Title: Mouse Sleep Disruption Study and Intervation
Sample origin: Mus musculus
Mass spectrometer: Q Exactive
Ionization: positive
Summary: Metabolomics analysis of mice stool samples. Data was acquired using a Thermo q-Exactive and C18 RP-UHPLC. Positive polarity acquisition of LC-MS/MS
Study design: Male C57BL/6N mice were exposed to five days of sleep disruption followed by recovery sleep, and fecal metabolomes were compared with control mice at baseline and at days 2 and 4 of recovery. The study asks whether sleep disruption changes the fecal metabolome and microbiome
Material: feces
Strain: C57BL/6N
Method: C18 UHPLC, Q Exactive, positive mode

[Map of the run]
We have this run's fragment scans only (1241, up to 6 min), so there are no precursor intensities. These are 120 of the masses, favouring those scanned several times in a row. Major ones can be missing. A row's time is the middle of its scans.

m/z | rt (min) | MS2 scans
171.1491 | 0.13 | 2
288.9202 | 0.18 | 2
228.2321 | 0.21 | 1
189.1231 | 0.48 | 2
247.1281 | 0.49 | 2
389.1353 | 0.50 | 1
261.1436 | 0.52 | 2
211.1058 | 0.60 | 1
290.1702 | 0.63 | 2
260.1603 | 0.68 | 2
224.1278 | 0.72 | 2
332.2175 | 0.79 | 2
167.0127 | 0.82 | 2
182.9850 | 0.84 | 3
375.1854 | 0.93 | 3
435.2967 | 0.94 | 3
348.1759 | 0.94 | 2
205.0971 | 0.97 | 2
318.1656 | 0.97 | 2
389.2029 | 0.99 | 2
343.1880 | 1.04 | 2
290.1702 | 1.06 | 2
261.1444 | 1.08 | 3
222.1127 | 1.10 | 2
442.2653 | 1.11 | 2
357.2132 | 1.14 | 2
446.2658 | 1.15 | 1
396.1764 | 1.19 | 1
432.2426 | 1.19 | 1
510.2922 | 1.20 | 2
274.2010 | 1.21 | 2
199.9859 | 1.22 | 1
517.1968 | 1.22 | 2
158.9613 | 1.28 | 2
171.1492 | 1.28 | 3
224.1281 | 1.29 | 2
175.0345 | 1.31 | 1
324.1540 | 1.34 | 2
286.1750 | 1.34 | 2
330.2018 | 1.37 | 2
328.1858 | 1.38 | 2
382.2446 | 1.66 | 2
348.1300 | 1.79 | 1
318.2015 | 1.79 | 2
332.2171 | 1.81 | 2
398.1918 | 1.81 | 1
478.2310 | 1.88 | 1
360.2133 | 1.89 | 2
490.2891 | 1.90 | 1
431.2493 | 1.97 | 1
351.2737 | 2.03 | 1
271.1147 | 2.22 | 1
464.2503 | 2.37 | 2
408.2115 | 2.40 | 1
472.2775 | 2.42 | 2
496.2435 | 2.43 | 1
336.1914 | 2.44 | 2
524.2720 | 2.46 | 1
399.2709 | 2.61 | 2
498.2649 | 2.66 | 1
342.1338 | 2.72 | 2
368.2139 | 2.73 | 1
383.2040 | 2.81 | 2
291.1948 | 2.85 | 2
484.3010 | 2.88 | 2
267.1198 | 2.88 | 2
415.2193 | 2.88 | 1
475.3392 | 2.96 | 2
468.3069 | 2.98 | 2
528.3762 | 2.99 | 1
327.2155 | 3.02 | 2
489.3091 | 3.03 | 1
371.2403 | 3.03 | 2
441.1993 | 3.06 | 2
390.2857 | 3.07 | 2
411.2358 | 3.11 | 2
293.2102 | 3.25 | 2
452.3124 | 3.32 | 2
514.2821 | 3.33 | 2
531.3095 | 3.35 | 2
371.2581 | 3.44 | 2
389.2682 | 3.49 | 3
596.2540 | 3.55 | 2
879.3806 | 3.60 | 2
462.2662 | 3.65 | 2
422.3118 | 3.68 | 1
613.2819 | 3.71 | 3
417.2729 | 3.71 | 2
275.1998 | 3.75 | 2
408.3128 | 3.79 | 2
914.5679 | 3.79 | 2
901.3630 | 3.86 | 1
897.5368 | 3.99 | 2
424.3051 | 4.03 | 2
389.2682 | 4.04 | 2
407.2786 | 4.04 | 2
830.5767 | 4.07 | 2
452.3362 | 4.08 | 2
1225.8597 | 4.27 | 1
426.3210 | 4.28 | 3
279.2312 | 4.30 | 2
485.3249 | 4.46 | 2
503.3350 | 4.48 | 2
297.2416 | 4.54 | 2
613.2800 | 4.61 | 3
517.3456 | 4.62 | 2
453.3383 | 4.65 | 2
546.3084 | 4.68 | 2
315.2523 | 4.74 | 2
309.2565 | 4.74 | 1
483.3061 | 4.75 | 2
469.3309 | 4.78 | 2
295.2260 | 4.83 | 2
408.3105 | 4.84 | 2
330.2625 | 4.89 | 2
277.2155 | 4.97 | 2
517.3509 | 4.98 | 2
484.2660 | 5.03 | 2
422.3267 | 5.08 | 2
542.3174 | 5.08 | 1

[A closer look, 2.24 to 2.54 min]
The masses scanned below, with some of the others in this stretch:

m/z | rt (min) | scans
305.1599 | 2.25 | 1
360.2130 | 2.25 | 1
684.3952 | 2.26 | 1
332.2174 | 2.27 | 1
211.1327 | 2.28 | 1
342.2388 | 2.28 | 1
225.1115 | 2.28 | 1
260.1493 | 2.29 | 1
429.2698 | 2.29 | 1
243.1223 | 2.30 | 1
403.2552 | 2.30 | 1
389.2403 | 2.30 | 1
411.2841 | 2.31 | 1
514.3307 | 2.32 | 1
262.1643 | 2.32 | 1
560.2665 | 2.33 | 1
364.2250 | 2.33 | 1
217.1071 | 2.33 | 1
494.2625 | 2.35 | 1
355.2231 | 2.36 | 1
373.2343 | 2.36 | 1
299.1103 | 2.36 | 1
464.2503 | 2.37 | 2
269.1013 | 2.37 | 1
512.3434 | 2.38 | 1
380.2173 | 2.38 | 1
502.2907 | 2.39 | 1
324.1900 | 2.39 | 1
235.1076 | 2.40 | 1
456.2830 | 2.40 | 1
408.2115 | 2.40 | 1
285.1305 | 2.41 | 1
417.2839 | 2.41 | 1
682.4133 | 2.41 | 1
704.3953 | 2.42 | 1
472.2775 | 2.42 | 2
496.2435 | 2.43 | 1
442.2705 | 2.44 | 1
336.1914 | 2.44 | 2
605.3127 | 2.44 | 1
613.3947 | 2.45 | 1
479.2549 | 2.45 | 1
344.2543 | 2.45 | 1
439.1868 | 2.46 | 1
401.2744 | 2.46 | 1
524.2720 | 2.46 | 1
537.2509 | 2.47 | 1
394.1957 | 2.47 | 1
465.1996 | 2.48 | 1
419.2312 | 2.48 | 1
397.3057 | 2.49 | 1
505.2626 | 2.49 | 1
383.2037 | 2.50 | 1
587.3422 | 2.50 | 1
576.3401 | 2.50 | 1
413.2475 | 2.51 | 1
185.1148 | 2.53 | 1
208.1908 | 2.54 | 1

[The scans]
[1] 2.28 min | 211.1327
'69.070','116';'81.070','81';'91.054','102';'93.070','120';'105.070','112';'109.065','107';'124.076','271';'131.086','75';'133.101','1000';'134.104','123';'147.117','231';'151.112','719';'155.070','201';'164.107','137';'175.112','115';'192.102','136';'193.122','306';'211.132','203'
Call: Level 2: Jasmonic acid | C12H18O3 | [M+H]+ | O=C(O)CC1CCC(=O)C1CC=CCC.
Peak assignments: 69.070 C5H9+ (*CC=CCC) | 81.070 C6H9+ | 91.054 C7H7+ | 93.070 C7H9+ | 105.070 C8H9+ | 109.065 C7H9O+ | 131.086 C10H11+ | 133.101 C10H13+ (C2H6O3 lost) | 147.117 C11H15+ (CH2O2 + H2O lost) | 151.112 C10H15O+ (*C1CCC(=O)C1CC=CCC) | 155.070 C8H11O3+ (*CC1C(=O)CCC1CC(=O)O) | 175.112 C12H15O+ (2 H2O lost) | 193.122 C12H17O2+ (H2O lost) | 211.132 C12H19O3+ (precursor)

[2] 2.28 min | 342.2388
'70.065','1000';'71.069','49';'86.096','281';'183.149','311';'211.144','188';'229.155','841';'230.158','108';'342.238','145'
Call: Neutral formula C17H31N3O4 ([M+H]+); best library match diprotin A, SMILES CCC(C)C(N)C(=O)N1CCCC1C(=O)NC(C(=O)O)C(C)CC. Regioisomers cannot be ruled out by MS2.
Peak assignments: 70.065 C4H8N+ | 86.096 C5H12N+ | 183.149 C10H19N2O+ | 211.144 C11H19N2O2+ | 229.155 C11H21N2O3+ | 342.238 C17H32N3O4+ (precursor)

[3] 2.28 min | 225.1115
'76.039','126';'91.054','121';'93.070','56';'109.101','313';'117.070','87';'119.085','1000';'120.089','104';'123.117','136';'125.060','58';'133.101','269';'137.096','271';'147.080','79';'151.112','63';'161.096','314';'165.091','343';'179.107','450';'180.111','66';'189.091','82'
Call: Composition C12H17O4+; not identified further. Confidence 1.00.
Peak assignments: 91.054 C7H7+ | 93.070 C7H9+ | 109.101 C8H13+ | 117.070 C9H9+ | 119.085 C9H11+ | 123.117 C9H15+ | 125.060 C7H9O2+ | 133.101 C10H13+ (C2H4O4 lost) | 137.096 C9H13O+ (C3H4O3 lost) | 147.080 C10H11O+ (C2H6O3 lost) | 151.112 C10H15O+ (C2H2O3 lost) | 161.096 C11H13O+ (CH2O2 + H2O lost) | 165.091 C10H13O2+ (C2H4O2 lost) | 179.107 C11H15O2+ (CH2O2 lost) | 189.091 C12H13O2+ (2 H2O lost)

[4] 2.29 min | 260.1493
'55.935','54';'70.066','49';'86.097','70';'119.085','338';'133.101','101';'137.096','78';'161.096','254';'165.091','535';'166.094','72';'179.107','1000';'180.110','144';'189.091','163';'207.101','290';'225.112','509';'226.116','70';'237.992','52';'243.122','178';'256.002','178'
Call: Ion C12H22NO5+, likely [M+NH4]+ of C12H18O5; structure open. Confidence 0.96.
Peak assignments: 119.085 C9H11+ | 133.101 C10H13+ | 137.096 C9H13O+ | 161.096 C11H13O+ | 165.091 C10H13O2+ | 179.107 C11H15O2+ | 189.091 C12H13O2+ | 207.101 C12H15O3+ (2 H2O + NH3 lost) | 225.112 C12H17O4+ (H2O + NH3 lost) | 243.122 C12H19O5+ (NH3 lost)

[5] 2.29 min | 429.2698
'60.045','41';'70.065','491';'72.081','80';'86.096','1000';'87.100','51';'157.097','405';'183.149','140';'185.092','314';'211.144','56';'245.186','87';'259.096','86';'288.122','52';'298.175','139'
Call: Ion C20H37N4O6+, likely [M+H]+ of C20H36N4O6; structure open. Confidence 0.95.
Peak assignments: 60.045 C2H6NO+ | 70.065 C4H8N+ | 72.081 C4H10N+ | 86.096 C5H12N+ | 157.097 C7H13N2O2+ | 183.149 C10H19N2O+ | 185.092 C8H13N2O3+ | 211.144 C11H19N2O2+ | 245.186 C12H25N2O3+ | 298.175 C14H24N3O4+

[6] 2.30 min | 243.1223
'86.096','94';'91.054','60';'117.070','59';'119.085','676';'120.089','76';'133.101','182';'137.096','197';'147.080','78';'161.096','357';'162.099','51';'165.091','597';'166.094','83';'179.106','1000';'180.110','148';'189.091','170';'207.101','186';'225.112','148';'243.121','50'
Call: Elutes with scan 4, and together they fit one molecule, C12H18O5, as [M+NH4]+ there and [M+H]+ here. So this ion is probably C12H19O5+.
Peak assignments: 91.054 C7H7+ | 117.070 C9H9+ | 119.085 C9H11+ | 133.101 C10H13+ | 137.096 C9H13O+ | 147.080 C10H11O+ | 161.096 C11H13O+ | 165.091 C10H13O2+ (C2H6O3 lost) | 179.106 C11H15O2+ (CH2O2 + H2O lost) | 189.091 C12H13O2+ (3 H2O lost) | 207.101 C12H15O3+ (2 H2O lost) | 225.112 C12H17O4+ (H2O lost) | 243.121 C12H19O5+ (precursor)

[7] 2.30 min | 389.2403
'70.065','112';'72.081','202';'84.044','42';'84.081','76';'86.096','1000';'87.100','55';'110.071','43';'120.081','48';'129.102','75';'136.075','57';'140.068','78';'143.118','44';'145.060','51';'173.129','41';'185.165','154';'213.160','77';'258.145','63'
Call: Ion C17H33N4O6+, likely [M+H]+ of C17H32N4O6; structure open. Confidence 0.91.
Peak assignments: 70.065 C4H8N+ | 72.081 C4H10N+ | 84.044 C4H6NO+ | 84.081 C5H10N+ | 86.096 C5H12N+ | 110.071 C5H8N3+ | 120.081 C8H10N+ | 129.102 C6H13N2O+ | 136.075 C8H10NO+ | 143.118 C7H15N2O+ | 145.060 C5H9N2O3+ | 173.129 C8H17N2O2+ | 185.165 C10H21N2O+ | 213.160 C11H21N2O2+ | 258.145 C11H20N3O4+

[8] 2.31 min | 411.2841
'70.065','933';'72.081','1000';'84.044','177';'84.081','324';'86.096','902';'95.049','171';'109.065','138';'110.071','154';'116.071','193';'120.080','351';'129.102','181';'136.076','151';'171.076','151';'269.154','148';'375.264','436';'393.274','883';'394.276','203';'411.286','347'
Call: Ion formula probably C22H39N2O5+. Confidence 0.50.
Peak assignments: 70.065 C4H8N+ | 72.081 C4H10N+ | 84.044 C4H6NO+ | 84.081 C5H10N+ | 86.096 C5H12N+ | 95.049 C6H7O+ | 109.065 C7H9O+ | 116.071 C5H10NO2+ | 120.080 C8H10N+ | 129.102 C6H13N2O+ | 136.076 C8H10NO+ | 171.076 C7H11N2O3+ | 375.264 C22H35N2O3+ (2 H2O lost) | 393.274 C22H37N2O4+ (H2O lost) | 411.286 C22H39N2O5+ (precursor)

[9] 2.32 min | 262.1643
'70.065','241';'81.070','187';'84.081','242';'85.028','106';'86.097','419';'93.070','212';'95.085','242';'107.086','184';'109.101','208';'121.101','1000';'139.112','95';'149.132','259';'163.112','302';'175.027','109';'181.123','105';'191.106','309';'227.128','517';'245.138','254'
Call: Composition C12H24NO5+; not identified further. Confidence 0.97.
Peak assignments: 81.070 C6H9+ | 85.028 C4H5O2+ | 93.070 C7H9+ | 95.085 C7H11+ | 107.086 C8H11+ | 109.101 C8H13+ | 121.101 C9H13+ | 139.112 C9H15O+ | 149.132 C11H17+ | 163.112 C11H15O+ | 181.123 C11H17O2+ | 191.106 C12H15O2+ | 227.128 C12H19O4+ (H2O + NH3 lost) | 245.138 C12H21O5+ (NH3 lost)

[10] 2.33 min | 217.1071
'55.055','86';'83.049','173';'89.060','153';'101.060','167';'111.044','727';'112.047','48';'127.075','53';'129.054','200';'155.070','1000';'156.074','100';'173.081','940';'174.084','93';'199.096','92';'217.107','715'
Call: Composition C10H17O5+; not identified further. Confidence 0.99.
Peak assignments: 55.055 C4H7+ | 83.049 C5H7O+ | 89.060 C4H9O2+ | 101.060 C5H9O2+ | 111.044 C6H7O2+ | 127.075 C7H11O2+ (C3H6O3 lost) | 129.054 C6H9O3+ (C4H8O2 lost) | 155.070 C8H11O3+ (C2H6O2 lost) | 173.081 C8H13O4+ (C2H4O lost) | 199.096 C10H15O4+ (H2O lost) | 217.107 C10H17O5+ (precursor)

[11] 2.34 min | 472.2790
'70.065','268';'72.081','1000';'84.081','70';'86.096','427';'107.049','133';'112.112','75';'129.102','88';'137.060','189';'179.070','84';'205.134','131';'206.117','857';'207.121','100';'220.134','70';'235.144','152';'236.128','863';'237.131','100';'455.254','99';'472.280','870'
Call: Ion C26H38N3O5+, likely [M+H]+ of C26H37N3O5; structure open. Confidence 0.93.
Peak assignments: 70.065 C4H8N+ | 72.081 C4H10N+ | 84.081 C5H10N+ | 86.096 C5H12N+ | 107.049 C7H7O+ | 112.112 C7H14N+ | 129.102 C6H13N2O+ | 137.060 C8H9O2+ | 179.070 C10H11O3+ | 205.134 C12H17N2O+ | 206.117 C12H16NO2+ | 220.134 C13H18NO2+ | 235.144 C13H19N2O2+ | 236.128 C13H18NO3+ | 455.254 C26H35N2O5+ (NH3 lost) | 472.280 C26H38N3O5+ (precursor)
Ranked candidates for C26H37N3O5 [M+H]+: COc1cc(CCC(=O)NCCCN(CCCCN)C(=O)CCc2ccc(O)cc2)ccc1O (in silico) (0.12) | COc1cc(CCC(=O)N(CCCCN)CCCNC(=O)CCc2ccc(O)cc2)ccc1O (in silico) (0.05) | something else (0.83)

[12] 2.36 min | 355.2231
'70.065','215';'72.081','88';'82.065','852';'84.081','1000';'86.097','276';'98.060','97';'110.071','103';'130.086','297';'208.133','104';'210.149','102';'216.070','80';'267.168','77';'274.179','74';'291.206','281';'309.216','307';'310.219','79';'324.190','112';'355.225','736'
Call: Ion formula probably C18H31N2O5+. This ion alone may not settle the call. Confidence 0.58.
Peak assignments: 70.065 C4H8N+ | 72.081 C4H10N+ | 82.065 C5H8N+ | 84.081 C5H10N+ | 86.097 C5H12N+ | 98.060 C5H8NO+ | 130.086 C6H12NO2+ | 208.133 C12H18NO2+ | 210.149 C12H20NO2+ | 274.179 C17H24NO2+ | 291.206 C17H27N2O2+ (CH2O2 + H2O lost) | 309.216 C17H29N2O3+ (CH2O2 lost) | 355.225 C18H31N2O5+ (precursor)

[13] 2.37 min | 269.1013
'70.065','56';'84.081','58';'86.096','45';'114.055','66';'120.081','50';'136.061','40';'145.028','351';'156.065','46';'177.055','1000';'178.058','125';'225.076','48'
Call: Tentatively 1-feruloyl-glycerol, COc1cc(C=CC(=O)OCC(O)CO)ccc1O or a related isomer (C13H16O6, [M+H]+). Confidence 0.51. Likely class: Cinnamic acids and derivatives.
Peak assignments: 145.028 C9H5O2+ | 177.055 C10H9O3+ (C3H8O3 lost) | 225.076 C11H13O5+ (C2H4O lost)
Ranked candidates for C13H16O6 [M+H]+: 1-feruloyl-glycerol, COc1cc(C=CC(=O)OCC(O)CO)ccc1O (0.42) | something else (0.58)

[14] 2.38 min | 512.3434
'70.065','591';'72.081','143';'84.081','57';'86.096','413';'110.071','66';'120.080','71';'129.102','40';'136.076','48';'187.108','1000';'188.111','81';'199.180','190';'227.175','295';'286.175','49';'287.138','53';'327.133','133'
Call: Ion C25H46N5O6+, likely [M+H]+ of C25H45N5O6; structure open. Confidence 0.90.
Peak assignments: 70.065 C4H8N+ | 72.081 C4H10N+ | 84.081 C5H10N+ | 86.096 C5H12N+ | 110.071 C5H8N3+ | 120.080 C8H10N+ | 129.102 C6H13N2O+ | 136.076 C8H10NO+ | 187.108 C8H15N2O3+ | 199.180 C11H23N2O+ | 227.175 C12H23N2O2+ | 286.175 C13H24N3O4+

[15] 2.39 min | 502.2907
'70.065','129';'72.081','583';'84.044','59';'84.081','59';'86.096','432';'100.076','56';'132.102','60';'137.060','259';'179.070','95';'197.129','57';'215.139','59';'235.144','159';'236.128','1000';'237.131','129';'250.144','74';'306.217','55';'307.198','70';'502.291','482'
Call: Ion C27H40N3O6+, likely [M+H]+ of C27H39N3O6; structure open. Confidence 0.97. Likely class: Phenols.
Peak assignments: 70.065 C4H8N+ | 72.081 C4H10N+ | 84.044 C4H6NO+ | 84.081 C5H10N+ | 86.096 C5H12N+ | 100.076 C5H10NO+ | 132.102 C6H14NO2+ | 137.060 C8H9O2+ | 179.070 C10H11O3+ | 197.129 C10H17N2O2+ | 215.139 C10H19N2O3+ | 235.144 C13H19N2O2+ | 236.128 C13H18NO3+ | 250.144 C14H20NO3+ | 306.217 C17H28N3O2+ | 502.291 C27H40N3O6+ (precursor)
Ranked candidates for C27H39N3O6 [M+H]+: COc1cc(CCC(=O)NCCCCNCCCNC(=O)CCc2ccc(O)c(OC)c2)ccc1O (in silico) (0.07) | COc1cc(CCC(=O)NCCCN(CCCCN)C(=O)CCc2ccc(O)c(OC)c2)ccc1O (in silico) (0.03) | something else (0.90)

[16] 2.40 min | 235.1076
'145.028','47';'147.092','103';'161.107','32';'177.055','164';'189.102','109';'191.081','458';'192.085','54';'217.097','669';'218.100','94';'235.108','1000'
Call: Composition C12H15N2O3+; not identified further. Confidence 1.00.
Peak assignments: 145.028 C9H5O2+ (C3H10N2O lost) | 147.092 C9H11N2+ (C3H4O3 lost) | 161.107 C10H13N2+ (C2H2O3 lost) | 177.055 C10H9O3+ (C2H6N2 lost) | 189.102 C11H13N2O+ (CH2O2 lost) | 191.081 C10H11N2O2+ (C2H4O lost) | 217.097 C12H13N2O2+ (H2O lost) | 235.108 C12H15N2O3+ (precursor)

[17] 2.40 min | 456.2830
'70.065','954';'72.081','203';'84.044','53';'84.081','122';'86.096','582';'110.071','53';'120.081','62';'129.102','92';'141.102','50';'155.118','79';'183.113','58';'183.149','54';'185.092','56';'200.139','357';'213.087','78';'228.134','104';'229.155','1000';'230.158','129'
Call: Ion C21H38N5O6+, likely [M+H]+ of C21H37N5O6; structure open. Confidence 0.97.
Peak assignments: 70.065 C4H8N+ | 72.081 C4H10N+ | 84.044 C4H6NO+ | 84.081 C5H10N+ | 86.096 C5H12N+ | 110.071 C5H8N3+ | 120.081 C8H10N+ | 129.102 C6H13N2O+ | 141.102 C7H13N2O+ | 155.118 C8H15N2O+ | 183.113 C9H15N2O2+ | 183.149 C10H19N2O+ | 185.092 C8H13N2O3+ | 200.139 C9H18N3O2+ | 213.087 C9H13N2O4+ | 228.134 C10H18N3O3+ | 229.155 C11H21N2O3+

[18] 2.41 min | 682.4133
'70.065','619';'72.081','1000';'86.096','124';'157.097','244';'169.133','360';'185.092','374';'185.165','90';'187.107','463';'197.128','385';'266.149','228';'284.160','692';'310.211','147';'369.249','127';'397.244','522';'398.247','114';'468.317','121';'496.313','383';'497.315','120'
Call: Ion C32H56N7O9+, likely [M+H]+ of C32H55N7O9; structure open. Confidence 0.97. Likely class: Polypeptides.
Peak assignments: 70.065 C4H8N+ | 72.081 C4H10N+ | 86.096 C5H12N+ | 157.097 C7H13N2O2+ | 169.133 C9H17N2O+ | 185.092 C8H13N2O3+ | 185.165 C10H21N2O+ | 187.107 C8H15N2O3+ | 197.128 C10H17N2O2+ | 266.149 C13H20N3O3+ | 284.160 C13H22N3O4+ | 310.211 C16H28N3O3+ | 496.313 C24H42N5O6+

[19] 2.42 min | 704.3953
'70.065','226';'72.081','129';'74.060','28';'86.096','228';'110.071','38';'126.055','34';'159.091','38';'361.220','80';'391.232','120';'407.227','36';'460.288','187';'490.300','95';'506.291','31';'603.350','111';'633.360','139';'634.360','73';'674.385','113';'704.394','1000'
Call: Elutes with scan 18, and the two masses fit one molecule, C32H55N7O9, as [M+H]+ there and [M+Na]+ here. The ion is then C32H55N7NaO9+.
Peak assignments: 70.065 C4H8N+ | 72.081 C4H10N+ | 74.060 C3H8NO+ | 86.096 C5H12N+ | 110.071 C5H8N3+ | 126.055 C6H8NO2+ | 159.091 C10H11N2+ | 674.385 C31H53N7NaO8+ (CH2O lost) | 704.394 C32H55N7NaO9+ (precursor)

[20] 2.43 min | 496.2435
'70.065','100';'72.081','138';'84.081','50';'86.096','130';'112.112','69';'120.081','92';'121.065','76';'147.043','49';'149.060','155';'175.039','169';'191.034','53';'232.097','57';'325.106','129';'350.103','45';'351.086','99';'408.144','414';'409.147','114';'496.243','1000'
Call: Ion C27H34N3O6+, likely [M+H]+ of C27H33N3O6; structure open. Confidence 0.97.
Peak assignments: 70.065 C4H8N+ | 72.081 C4H10N+ | 84.081 C5H10N+ | 86.096 C5H12N+ | 112.112 C7H14N+ | 120.081 C8H10N+ | 121.065 C8H9O+ | 147.043 C9H7O2+ | 149.060 C9H9O2+ | 175.039 C10H7O3+ | 191.034 C10H7O4+ | 232.097 C13H14NO3+ | 325.106 C19H17O5+ | 350.103 C20H16NO5+ | 351.086 C20H15O6+ | 408.144 C23H22NO6+ (C4H12N2 lost) | 496.243 C27H34N3O6+ (precursor)
Ranked candidates for C27H33N3O6 [M+H]+: COc1ccc2cc1Oc1cc(cc(OC)c1O)C=CC(=O)NCCCCNCCCNC(=O)C=C2 (0.07) | COc1cc2ccc1Oc1cc(cc(OC)c1O)C=CC(=O)NCCCCNCCCNC(=O)C=C2 (in silico) (0.05) | COc1c2ccc(c1OC)Oc1cc(ccc1O)C=CC(=O)NCCCNCCCCNC(=O)C=C2 (0.04) | something else (0.84)

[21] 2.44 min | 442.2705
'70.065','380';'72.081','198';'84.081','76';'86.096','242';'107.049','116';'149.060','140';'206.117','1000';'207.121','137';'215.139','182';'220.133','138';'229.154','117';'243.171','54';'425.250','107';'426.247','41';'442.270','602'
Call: Composition C25H36N3O4+; not identified further. Confidence 0.94.
Peak assignments: 70.065 C4H8N+ | 72.081 C4H10N+ | 84.081 C5H10N+ | 86.096 C5H12N+ | 107.049 C7H7O+ | 149.060 C9H9O2+ | 206.117 C12H16NO2+ | 215.139 C10H19N2O3+ | 220.133 C13H18NO2+ | 229.154 C11H21N2O3+ | 243.171 C12H23N2O3+ | 442.270 C25H36N3O4+ (precursor)
Ranked candidates for C25H35N3O4 [M+H]+: NCCCCN(CCCNC(=O)CCc1ccc(O)cc1)C(=O)CCc1ccc(O)cc1 (in silico) (0.04) | NCCCN(CCCCNC(=O)CCc1ccc(O)cc1)C(=O)CCc1ccc(O)cc1 (in silico) (0.04) | O=C(CCc1ccc(O)cc1)NCCCCNCCCNC(=O)CCc1ccc(O)cc1 (in silico) (0.03) | something else (0.89)

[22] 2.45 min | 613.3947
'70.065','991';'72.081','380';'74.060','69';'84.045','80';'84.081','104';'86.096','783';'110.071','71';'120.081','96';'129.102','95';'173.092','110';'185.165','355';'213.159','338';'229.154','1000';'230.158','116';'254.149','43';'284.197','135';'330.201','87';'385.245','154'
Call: Fragments with one fitting formula: 173.092 C7H13N2O3+, 129.102 C6H13N2O+, 120.081 C8H10N+, 110.071 C5H8N3+, 86.096 C5H12N+, 84.081 C5H10N+, 84.045 C4H6NO+, 74.060 C3H8NO+, 72.081 C4H10N+, 70.065 C4H8N+. Possible markers: 86.096 (leucine or isoleucine immonium), 70.065 (proline immonium).

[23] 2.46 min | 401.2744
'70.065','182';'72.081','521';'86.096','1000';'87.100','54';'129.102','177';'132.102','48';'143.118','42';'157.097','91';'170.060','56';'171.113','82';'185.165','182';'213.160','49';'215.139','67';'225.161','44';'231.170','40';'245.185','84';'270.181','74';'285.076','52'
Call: Ion C19H37N4O5+, likely [M+H]+ of C19H36N4O5; structure open. Confidence 0.99.
Peak assignments: 70.065 C4H8N+ | 72.081 C4H10N+ | 86.096 C5H12N+ | 129.102 C6H13N2O+ | 132.102 C6H14NO2+ | 143.118 C7H15N2O+ | 157.097 C7H13N2O2+ | 170.060 C11H8NO+ | 171.113 C8H15N2O2+ | 185.165 C10H21N2O+ | 213.160 C11H21N2O2+ | 215.139 C10H19N2O3+ | 225.161 C12H21N2O2+ | 231.170 C11H23N2O3+ | 245.185 C12H25N2O3+ | 270.181 C13H24N3O3+

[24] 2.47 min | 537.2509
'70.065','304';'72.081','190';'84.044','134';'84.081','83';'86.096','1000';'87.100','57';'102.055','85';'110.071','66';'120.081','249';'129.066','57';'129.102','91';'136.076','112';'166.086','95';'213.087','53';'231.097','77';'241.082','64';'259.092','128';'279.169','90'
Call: Composition C25H37N4O9+; not identified further. Confidence 0.99.
Peak assignments: 70.065 C4H8N+ | 72.081 C4H10N+ | 84.044 C4H6NO+ | 84.081 C5H10N+ | 86.096 C5H12N+ | 102.055 C4H8NO2+ | 110.071 C5H8N3+ | 120.081 C8H10N+ | 129.066 C5H9N2O2+ | 129.102 C6H13N2O+ | 136.076 C8H10NO+ | 166.086 C9H12NO2+ | 213.087 C9H13N2O4+ | 231.097 C9H15N2O5+ | 241.082 C10H13N2O5+ | 259.092 C10H15N2O6+ | 279.169 C15H23N2O3+

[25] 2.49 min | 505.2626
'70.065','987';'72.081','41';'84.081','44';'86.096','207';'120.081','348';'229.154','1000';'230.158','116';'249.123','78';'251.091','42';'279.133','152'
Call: Ion C25H37N4O7+, likely [M+H]+ of C25H36N4O7; structure open. Confidence 0.93.
Peak assignments: 70.065 C4H8N+ | 72.081 C4H10N+ | 84.081 C5H10N+ | 86.096 C5H12N+ | 120.081 C8H10N+ | 229.154 C11H21N2O3+ | 249.123 C13H17N2O3+ | 279.133 C14H19N2O4+

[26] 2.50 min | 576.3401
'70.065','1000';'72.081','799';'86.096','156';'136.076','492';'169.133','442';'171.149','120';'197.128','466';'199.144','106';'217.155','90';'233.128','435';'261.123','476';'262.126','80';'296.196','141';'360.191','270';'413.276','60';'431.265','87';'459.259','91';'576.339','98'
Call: Ion C29H46N5O7+, likely [M+H]+ of C29H45N5O7; structure open. Confidence 0.97.
Peak assignments: 70.065 C4H8N+ | 72.081 C4H10N+ | 86.096 C5H12N+ | 136.076 C8H10NO+ | 169.133 C9H17N2O+ | 171.149 C9H19N2O+ | 197.128 C10H17N2O2+ | 199.144 C10H19N2O2+ | 217.155 C10H21N2O3+ | 233.128 C13H17N2O2+ | 261.123 C14H17N2O3+ | 296.196 C15H26N3O3+ | 360.191 C19H26N3O4+ | 413.276 C20H37N4O5+ | 431.265 C23H35N4O4+ | 459.259 C24H35N4O5+ | 576.339 C29H46N5O7+ (precursor)
Ranked candidates for C29H45N5O7 [M+H]+: CC(C)C(NC(=O)C(NC(=O)C(NC(=O)C1CCCN1C(=O)C(N)Cc1ccc(O)cc1)C(C)C)C(C)C)C(=O)O (in silico) (0.22) | something else (0.78)

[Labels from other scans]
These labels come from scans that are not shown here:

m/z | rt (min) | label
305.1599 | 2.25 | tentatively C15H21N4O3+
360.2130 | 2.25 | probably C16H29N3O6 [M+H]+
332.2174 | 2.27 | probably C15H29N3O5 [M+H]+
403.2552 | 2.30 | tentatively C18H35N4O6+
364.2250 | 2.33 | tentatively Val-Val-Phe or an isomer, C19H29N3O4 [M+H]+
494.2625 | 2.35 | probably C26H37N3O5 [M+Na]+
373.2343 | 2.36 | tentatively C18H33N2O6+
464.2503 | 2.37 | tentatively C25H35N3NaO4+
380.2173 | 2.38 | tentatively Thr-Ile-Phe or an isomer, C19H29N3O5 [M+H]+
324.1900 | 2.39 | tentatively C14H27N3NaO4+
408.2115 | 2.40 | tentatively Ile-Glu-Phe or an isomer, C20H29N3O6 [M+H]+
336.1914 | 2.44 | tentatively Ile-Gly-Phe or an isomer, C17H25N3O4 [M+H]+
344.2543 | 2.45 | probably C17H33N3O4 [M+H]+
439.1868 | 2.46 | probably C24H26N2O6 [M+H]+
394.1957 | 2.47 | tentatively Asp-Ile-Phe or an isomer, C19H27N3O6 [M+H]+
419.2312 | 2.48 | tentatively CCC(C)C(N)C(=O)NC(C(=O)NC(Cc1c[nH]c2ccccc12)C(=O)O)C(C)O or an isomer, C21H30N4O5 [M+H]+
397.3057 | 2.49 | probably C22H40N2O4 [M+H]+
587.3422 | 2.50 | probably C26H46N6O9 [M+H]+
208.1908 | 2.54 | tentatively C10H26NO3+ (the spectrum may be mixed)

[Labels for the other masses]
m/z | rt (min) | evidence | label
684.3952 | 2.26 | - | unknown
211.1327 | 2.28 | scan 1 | putatively Jasmonic acid, C12H18O3 [M+H]+
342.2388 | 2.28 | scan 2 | putatively diprotin A or an isomer, C17H31N3O4 [M+H]+
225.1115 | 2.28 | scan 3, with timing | probably [M+H-H2O]+ of the molecule that gives 260.1493 (C12H18O5)
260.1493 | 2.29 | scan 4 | probably C12H18O5 [M+NH4]+
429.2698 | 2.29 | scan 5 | probably C20H36N4O6 [M+H]+
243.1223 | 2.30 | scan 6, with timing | probably [M+H]+ of the molecule that gives 260.1493 (C12H18O5)
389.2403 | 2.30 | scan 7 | probably C17H32N4O6 [M+H]+
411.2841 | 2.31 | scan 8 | tentatively C22H39N2O5+
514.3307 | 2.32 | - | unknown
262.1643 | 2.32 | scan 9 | C12H24NO5+
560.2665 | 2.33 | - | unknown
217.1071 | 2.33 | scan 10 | C10H17O5+
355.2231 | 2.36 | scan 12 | tentatively C18H31N2O5+
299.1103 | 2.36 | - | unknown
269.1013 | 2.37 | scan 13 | tentatively 1-feruloyl-glycerol or an isomer, C13H16O6 [M+H]+
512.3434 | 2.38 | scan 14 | probably C25H45N5O6 [M+H]+
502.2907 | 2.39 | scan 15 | probably C27H39N3O6 [M+H]+
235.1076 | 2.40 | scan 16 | C12H15N2O3+
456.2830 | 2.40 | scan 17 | probably C21H37N5O6 [M+H]+
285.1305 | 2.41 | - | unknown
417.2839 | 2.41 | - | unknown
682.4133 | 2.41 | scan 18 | probably C32H55N7O9 [M+H]+
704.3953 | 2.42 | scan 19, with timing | probably [M+Na]+ of the molecule that gives 682.4133 (C32H55N7O9)
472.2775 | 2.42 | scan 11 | probably C26H37N3O5 [M+H]+
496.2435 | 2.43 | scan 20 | probably C27H33N3O6 [M+H]+
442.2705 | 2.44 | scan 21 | C25H36N3O4+
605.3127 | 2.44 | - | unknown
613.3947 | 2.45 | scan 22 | unknown
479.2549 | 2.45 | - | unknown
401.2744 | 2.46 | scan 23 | probably C19H36N4O5 [M+H]+
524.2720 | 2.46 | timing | probably [M+Na]+ of the molecule that gives 502.2907 (C27H39N3O6)
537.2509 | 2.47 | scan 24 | C25H37N4O9+
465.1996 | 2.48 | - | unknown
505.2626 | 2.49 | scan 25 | probably C25H36N4O7 [M+H]+
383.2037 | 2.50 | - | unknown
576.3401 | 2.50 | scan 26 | probably C29H45N5O7 [M+H]+
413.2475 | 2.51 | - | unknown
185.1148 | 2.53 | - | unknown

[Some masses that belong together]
- At 2.29 min, 3 masses probably come from one molecule, C12H18O5: 260.1493 [M+NH4]+, 243.1223 [M+H]+ and 225.1115 [M+H-H2O]+.
- At 2.39 min, 2 masses probably come from one molecule, C27H39N3O6: 502.2907 [M+H]+ and 524.2720 [M+Na]+.
- At 2.41 min, 2 masses probably come from one molecule, C32H55N7O9: 682.4133 [M+H]+ and 704.3953 [M+Na]+.